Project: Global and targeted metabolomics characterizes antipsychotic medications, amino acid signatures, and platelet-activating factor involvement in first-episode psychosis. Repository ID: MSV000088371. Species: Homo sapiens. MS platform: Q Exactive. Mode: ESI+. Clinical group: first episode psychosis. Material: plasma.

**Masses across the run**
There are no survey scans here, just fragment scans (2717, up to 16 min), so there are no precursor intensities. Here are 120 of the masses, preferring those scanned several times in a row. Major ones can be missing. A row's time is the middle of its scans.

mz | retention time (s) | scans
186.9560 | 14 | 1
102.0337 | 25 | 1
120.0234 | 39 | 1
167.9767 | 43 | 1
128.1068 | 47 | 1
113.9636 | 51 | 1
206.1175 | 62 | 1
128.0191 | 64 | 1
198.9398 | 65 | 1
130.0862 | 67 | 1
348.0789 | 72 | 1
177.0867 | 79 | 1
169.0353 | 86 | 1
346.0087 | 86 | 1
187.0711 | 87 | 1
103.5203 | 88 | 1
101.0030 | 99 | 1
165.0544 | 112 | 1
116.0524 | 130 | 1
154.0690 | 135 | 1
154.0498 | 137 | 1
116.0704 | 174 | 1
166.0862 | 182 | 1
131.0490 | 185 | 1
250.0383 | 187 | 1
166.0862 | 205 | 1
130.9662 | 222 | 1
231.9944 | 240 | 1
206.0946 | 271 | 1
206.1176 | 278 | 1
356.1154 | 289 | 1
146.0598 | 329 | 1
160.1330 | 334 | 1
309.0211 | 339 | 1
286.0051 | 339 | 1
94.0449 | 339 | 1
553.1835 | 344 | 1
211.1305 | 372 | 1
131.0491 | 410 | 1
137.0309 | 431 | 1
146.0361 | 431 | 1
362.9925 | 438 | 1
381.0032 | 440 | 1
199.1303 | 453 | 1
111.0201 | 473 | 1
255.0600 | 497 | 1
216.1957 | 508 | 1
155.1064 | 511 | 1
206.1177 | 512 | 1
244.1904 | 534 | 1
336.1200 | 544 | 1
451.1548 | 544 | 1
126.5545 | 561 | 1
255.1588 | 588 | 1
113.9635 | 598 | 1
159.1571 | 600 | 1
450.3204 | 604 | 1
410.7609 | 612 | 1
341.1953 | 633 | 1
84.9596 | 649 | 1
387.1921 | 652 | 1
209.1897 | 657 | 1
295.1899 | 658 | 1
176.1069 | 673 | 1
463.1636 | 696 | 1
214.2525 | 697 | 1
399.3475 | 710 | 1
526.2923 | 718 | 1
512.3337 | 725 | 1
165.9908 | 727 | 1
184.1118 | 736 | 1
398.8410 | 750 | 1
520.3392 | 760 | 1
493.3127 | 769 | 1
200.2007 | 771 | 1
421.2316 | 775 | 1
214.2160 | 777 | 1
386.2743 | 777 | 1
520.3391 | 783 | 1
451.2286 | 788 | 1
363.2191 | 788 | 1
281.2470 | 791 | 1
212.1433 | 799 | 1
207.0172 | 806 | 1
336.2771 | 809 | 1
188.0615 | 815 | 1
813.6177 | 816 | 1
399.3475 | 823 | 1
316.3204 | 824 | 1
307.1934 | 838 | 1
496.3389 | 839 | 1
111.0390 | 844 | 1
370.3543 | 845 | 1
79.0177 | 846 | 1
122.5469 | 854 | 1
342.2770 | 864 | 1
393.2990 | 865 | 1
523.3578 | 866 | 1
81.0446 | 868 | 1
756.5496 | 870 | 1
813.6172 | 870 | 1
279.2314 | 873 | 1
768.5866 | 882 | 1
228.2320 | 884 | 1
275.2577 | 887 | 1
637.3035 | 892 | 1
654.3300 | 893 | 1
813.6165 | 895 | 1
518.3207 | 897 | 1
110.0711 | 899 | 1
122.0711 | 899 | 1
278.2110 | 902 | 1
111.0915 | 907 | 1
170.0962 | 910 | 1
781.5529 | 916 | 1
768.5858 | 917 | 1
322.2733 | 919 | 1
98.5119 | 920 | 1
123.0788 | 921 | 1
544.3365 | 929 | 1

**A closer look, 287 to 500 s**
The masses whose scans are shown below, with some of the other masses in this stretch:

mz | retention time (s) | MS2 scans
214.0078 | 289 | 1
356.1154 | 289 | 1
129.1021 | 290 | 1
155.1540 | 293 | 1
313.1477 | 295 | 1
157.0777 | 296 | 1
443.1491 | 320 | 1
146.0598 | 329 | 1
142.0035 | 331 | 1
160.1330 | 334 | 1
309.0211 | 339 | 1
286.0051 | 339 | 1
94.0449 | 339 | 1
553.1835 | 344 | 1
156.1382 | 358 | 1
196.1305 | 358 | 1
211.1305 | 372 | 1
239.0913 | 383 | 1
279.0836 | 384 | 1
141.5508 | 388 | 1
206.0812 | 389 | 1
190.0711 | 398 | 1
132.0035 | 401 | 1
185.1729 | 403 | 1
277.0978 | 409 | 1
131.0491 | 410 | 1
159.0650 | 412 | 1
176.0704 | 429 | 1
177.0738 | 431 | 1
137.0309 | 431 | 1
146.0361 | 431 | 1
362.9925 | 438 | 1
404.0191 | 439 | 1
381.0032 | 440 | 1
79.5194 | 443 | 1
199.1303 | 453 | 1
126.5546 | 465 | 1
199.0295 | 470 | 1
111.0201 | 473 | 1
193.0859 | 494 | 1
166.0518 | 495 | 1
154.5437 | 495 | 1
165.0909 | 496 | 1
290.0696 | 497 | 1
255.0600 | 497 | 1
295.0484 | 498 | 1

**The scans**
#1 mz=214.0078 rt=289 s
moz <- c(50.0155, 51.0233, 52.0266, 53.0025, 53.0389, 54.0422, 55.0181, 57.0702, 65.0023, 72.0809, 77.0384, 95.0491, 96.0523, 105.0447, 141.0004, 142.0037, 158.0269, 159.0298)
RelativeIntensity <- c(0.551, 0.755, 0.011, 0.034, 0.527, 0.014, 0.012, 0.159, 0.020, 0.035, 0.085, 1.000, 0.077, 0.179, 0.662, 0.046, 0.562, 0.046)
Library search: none. Formula candidates: C9H9ClNOS+, score 0.41; C8H9NO2PS+, score 0.21.

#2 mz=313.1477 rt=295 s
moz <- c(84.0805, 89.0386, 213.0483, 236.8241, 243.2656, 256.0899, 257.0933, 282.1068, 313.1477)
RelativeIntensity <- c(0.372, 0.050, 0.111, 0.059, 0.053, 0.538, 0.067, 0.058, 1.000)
Tentatively olanzapine, Cc1cc2c(s1)Nc1ccccc1N=C2N1CCN(C)CC1 (C17H20N4S, [M+H]+). Estimated probability 0.70. Class: Benzodiazepines.
Peak formulas, by exact mass:
  313.1477 C17H21N4S+ (precursor)
  282.1068 C16H16N3S+ loss of CH5N
  256.0899 C14H14N3S+ loss of C3H7N
  213.0483 C12H9N2S+ loss of C5H12N2
  89.0386 C7H5+
  84.0805 C5H10N+
Candidates for C17H20N4S [M+H]+, with the chance of each:
  olanzapine, Cc1cc2c(s1)Nc1ccccc1N=C2N1CCN(C)CC1, p=70%
  CN1CCN(C2=Nc3ccccc3N(C)c3cscc32)CC1, p=10%
  CC1=CC(N2CCN(C)CC2)=NC2=Cc3sccc3CC2=N1, p=5%
  none of these, p=15%

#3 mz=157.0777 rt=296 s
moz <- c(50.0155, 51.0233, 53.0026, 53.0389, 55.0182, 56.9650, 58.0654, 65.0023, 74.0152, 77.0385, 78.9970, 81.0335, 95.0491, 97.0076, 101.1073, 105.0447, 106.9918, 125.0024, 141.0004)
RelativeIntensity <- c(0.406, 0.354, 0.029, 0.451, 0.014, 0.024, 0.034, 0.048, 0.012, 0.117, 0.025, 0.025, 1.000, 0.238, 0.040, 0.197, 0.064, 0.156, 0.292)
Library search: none. No formula scored well. Fragments with one fitting formula: 105.0447 C6H5N2+, 77.0385 C6H5+, 53.0389 C4H5+, 51.0233 C4H3+.

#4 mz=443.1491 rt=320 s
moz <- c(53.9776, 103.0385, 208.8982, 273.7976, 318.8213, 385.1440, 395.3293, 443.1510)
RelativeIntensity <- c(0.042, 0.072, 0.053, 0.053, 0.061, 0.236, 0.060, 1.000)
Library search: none. Formula candidates: C27H23O6+, score 0.15. Fragments with one fitting formula: 103.0385 C4H7O3+.

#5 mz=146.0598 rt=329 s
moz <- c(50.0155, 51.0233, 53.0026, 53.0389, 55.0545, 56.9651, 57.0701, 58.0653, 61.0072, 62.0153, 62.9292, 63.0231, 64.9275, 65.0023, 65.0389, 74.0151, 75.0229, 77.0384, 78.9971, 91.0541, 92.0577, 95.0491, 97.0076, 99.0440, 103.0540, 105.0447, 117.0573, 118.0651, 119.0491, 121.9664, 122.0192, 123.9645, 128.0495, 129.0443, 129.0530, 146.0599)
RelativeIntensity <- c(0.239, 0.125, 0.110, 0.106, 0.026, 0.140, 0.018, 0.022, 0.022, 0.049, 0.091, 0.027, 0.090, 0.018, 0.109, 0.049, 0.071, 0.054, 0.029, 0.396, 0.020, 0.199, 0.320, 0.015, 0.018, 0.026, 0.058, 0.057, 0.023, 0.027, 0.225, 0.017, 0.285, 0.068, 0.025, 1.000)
Ion formula C9H8NO+; adduct and structure open. Estimated probability 1.00.
Peak formulas, by exact mass:
  146.0599 C9H8NO+ (precursor)
  128.0495 C9H6N+ loss of H2O
  119.0491 C8H7O+ loss of HCN
  118.0651 C8H8N+ loss of CO
  117.0573 C8H7N+•
  103.0540 C8H7+ loss of HNCO
  91.0541 C7H7+ loss of C2HNO
  77.0384 C6H5+ loss of C3H3NO
  65.0389 C5H5+ loss of C4H3NO
  65.0023 C4HO+ loss of C5H7N
  63.0231 C5H3+ loss of C4H5NO
  53.0389 C4H5+ loss of C5H3NO
  53.0026 C3HO+ loss of C6H7N
  51.0233 C4H3+ loss of C5H5NO
  50.0155 C4H2+•

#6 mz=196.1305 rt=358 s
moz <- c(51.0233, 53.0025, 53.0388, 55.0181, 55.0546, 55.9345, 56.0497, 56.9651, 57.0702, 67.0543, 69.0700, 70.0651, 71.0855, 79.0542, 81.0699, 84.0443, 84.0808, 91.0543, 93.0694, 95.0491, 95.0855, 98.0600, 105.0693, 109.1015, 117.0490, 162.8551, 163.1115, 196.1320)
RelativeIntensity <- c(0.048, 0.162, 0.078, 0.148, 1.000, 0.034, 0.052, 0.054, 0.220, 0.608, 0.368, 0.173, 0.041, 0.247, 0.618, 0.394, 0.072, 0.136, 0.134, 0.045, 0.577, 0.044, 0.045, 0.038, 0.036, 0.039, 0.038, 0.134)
Ion formula C9H19NNaO2+; adduct and structure open. This ion alone may not settle the call. Estimated probability 0.94.
Peak formulas, by exact mass:
  196.1320 C9H19NNaO2+ (precursor)
  105.0693 C8H9+
  98.0600 C5H8NO+
  95.0855 C7H11+
  95.0491 C6H7O+
  93.0694 C7H9+
  91.0543 C7H7+
  84.0808 C5H10N+ loss of C4H9NaO2
  84.0443 C4H6NO+
  81.0699 C6H9+
  79.0542 C6H7+
  71.0855 C5H11+ loss of C4H8NNaO2
  70.0651 C4H8N+ loss of C5H11NaO2
  69.0700 C5H9+ loss of C4H10NNaO2
  67.0543 C5H7+
  57.0702 C4H9+ loss of C5H10NNaO2
  56.0497 C3H6N+ loss of C6H13NaO2
  55.0546 C4H7+ loss of C5H12NNaO2
  55.0181 C3H3O+
  53.0388 C4H5+
  53.0025 C3HO+
  51.0233 C4H3+

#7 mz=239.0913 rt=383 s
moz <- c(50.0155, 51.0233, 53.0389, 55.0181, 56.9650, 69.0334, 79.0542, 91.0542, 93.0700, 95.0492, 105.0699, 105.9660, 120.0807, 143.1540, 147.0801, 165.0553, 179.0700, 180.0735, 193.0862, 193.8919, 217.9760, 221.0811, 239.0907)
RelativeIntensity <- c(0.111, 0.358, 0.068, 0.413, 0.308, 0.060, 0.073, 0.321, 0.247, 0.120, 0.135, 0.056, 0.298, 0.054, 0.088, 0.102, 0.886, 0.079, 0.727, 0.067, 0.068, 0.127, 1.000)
Level 4: C12H14O5 | [M+H]+.
Peak formulas, by exact mass:
  239.0907 C12H15O5+ (precursor)
  221.0811 C12H13O4+ loss of H2O
  193.0862 C11H13O3+ loss of CH2O2
  179.0700 C10H11O3+ loss of C2H4O2
  165.0553 C9H9O3+ loss of C3H6O2
  147.0801 C10H11O+ loss of C2H4O4
  105.0699 C8H9+ loss of C4H6O5
  95.0492 C6H7O+ loss of C6H8O4
  93.0700 C7H9+ loss of C5H6O5
  91.0542 C7H7+ loss of C5H8O5
  79.0542 C6H7+ loss of C6H8O5
  69.0334 C4H5O+ loss of C8H10O4
  55.0181 C3H3O+ loss of C9H12O4
  53.0389 C4H5+ loss of C8H10O5
  51.0233 C4H3+ loss of C8H12O5
  50.0155 C4H2+•

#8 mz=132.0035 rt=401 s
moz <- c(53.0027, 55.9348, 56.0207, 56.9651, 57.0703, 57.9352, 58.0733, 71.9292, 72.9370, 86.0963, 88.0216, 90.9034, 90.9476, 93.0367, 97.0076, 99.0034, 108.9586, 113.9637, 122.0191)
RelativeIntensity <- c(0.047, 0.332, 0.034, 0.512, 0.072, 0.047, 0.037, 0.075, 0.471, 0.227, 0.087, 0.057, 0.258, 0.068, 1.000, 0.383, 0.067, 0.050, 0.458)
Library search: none. No formula scored well.

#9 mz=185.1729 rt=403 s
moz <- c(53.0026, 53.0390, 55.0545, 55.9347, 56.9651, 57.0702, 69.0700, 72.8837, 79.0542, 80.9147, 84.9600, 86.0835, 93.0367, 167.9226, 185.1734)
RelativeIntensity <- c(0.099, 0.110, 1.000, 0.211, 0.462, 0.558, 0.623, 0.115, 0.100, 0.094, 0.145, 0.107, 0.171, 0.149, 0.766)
Best ion formula, uncertain: C11H22NO+. The selected precursor is its M+1 isotope peak. Estimated probability 0.79.

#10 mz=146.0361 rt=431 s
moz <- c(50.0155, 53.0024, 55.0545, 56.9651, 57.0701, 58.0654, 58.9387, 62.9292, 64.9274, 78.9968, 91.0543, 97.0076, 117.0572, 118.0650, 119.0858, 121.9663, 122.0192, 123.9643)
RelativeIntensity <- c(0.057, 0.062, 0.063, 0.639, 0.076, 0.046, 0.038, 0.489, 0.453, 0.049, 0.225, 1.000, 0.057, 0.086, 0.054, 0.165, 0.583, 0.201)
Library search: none. No formula scored well. Fragments with one fitting formula: 57.0701 C4H9+, 55.0545 C4H7+.

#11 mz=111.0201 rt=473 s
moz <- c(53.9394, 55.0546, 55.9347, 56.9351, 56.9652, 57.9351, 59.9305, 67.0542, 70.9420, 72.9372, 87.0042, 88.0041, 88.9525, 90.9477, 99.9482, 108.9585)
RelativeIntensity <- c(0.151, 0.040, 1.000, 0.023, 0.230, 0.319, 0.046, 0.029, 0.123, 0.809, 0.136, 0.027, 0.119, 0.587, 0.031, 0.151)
Reads as inorganic or metal-containing ion. Estimated probability 0.80.

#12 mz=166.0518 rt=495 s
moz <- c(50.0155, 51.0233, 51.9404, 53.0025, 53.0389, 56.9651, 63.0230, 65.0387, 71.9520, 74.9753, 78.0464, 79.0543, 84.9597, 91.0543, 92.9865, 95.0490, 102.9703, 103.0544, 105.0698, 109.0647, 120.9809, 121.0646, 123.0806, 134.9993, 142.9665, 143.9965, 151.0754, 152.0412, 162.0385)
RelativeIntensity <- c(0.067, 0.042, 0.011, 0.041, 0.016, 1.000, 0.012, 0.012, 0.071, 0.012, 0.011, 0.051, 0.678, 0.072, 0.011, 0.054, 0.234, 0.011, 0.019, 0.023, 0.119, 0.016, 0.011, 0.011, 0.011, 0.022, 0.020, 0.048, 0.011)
Likely calcium adduct ion: CaC5H10N4+. Estimated probability 0.59.

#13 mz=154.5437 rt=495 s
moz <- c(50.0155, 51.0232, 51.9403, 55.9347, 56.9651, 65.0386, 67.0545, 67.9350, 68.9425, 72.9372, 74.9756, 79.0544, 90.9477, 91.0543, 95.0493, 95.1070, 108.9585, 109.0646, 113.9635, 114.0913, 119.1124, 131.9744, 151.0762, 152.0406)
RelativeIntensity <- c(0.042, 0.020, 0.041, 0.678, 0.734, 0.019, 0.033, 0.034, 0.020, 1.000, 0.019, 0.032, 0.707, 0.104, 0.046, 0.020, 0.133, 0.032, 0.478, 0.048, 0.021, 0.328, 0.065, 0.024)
Reads as inorganic or metal-containing ion. Estimated probability 0.80.

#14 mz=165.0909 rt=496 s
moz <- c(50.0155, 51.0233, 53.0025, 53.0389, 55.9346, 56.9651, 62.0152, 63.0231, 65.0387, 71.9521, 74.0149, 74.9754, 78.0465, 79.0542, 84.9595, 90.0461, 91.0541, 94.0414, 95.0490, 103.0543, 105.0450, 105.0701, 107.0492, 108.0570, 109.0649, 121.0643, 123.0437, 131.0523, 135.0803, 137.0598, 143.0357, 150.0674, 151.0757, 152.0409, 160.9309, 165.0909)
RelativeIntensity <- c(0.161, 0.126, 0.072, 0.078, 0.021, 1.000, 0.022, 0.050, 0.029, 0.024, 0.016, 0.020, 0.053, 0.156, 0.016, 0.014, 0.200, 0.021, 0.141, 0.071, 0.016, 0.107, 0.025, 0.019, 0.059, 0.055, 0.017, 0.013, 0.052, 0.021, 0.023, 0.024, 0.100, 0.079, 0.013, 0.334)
Ion formula C10H13O2+; adduct and structure open.

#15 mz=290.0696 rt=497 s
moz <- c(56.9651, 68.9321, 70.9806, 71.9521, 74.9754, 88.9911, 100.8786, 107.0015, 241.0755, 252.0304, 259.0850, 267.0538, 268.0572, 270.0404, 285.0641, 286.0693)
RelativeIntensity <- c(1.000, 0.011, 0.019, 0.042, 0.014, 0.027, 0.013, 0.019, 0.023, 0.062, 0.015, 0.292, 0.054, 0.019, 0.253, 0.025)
Likely calcium adduct ion: CaC13H16NO4+. Estimated probability 0.63.

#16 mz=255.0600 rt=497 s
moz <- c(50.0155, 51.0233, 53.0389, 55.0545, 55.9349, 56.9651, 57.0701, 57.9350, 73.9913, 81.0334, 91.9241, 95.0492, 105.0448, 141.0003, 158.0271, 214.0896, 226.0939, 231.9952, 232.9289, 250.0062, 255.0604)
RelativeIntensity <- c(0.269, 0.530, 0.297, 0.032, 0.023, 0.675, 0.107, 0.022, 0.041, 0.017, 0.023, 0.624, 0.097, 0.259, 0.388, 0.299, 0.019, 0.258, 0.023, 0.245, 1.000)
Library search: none. No formula scored well. Fragments with one fitting formula: 105.0448 C6H5N2+, 57.0701 C4H9+, 53.0389 C4H5+, 51.0233 C4H3+.

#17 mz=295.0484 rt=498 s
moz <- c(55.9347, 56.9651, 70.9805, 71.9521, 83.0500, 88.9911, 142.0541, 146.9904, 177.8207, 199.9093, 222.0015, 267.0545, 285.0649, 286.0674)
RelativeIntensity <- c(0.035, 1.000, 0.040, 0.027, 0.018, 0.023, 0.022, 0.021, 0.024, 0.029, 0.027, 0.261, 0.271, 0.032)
Likely calcium adduct ion: CaC12H15O6+. Estimated probability 0.56.

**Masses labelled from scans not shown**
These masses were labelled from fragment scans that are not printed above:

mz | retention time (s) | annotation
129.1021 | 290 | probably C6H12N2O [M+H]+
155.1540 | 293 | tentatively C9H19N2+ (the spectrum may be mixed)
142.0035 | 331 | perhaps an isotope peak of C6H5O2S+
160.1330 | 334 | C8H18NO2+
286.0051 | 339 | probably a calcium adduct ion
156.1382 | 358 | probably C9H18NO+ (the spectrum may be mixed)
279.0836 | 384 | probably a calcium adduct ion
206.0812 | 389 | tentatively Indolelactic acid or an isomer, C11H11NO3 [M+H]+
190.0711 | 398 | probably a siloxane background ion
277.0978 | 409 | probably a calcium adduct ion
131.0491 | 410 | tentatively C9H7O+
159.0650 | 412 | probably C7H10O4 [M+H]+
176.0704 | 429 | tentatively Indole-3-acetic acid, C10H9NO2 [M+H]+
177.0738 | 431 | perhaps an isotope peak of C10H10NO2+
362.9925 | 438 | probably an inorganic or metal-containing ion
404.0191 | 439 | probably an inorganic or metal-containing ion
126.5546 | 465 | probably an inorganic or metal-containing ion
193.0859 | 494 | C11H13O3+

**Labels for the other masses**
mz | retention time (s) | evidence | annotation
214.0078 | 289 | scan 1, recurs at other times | unknown (perhaps background, or a peak's tail)
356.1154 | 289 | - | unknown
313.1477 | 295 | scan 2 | tentatively olanzapine, C17H20N4S [M+H]+
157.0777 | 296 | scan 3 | unknown
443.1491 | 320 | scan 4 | unknown
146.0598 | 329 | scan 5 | C9H8NO+
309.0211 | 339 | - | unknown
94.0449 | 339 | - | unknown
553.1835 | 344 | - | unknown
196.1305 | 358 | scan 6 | probably C9H19NNaO2+
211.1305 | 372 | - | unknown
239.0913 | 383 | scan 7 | probably C12H14O5 [M+H]+
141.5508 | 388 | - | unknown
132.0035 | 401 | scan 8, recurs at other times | unknown (perhaps background, or a peak's tail)
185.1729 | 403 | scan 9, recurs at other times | perhaps an isotope peak of C11H22NO+ (perhaps background, or a peak's tail)
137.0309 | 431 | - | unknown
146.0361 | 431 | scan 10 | unknown
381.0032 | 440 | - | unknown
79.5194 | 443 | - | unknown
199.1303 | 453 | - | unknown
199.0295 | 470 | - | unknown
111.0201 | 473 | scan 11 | probably an inorganic or metal-containing ion
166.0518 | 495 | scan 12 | probably a calcium adduct ion
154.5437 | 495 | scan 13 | probably an inorganic or metal-containing ion
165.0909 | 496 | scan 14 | probably C10H13O2+
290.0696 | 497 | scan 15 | probably a calcium adduct ion
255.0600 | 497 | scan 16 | unknown
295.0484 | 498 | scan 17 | probably a calcium adduct ion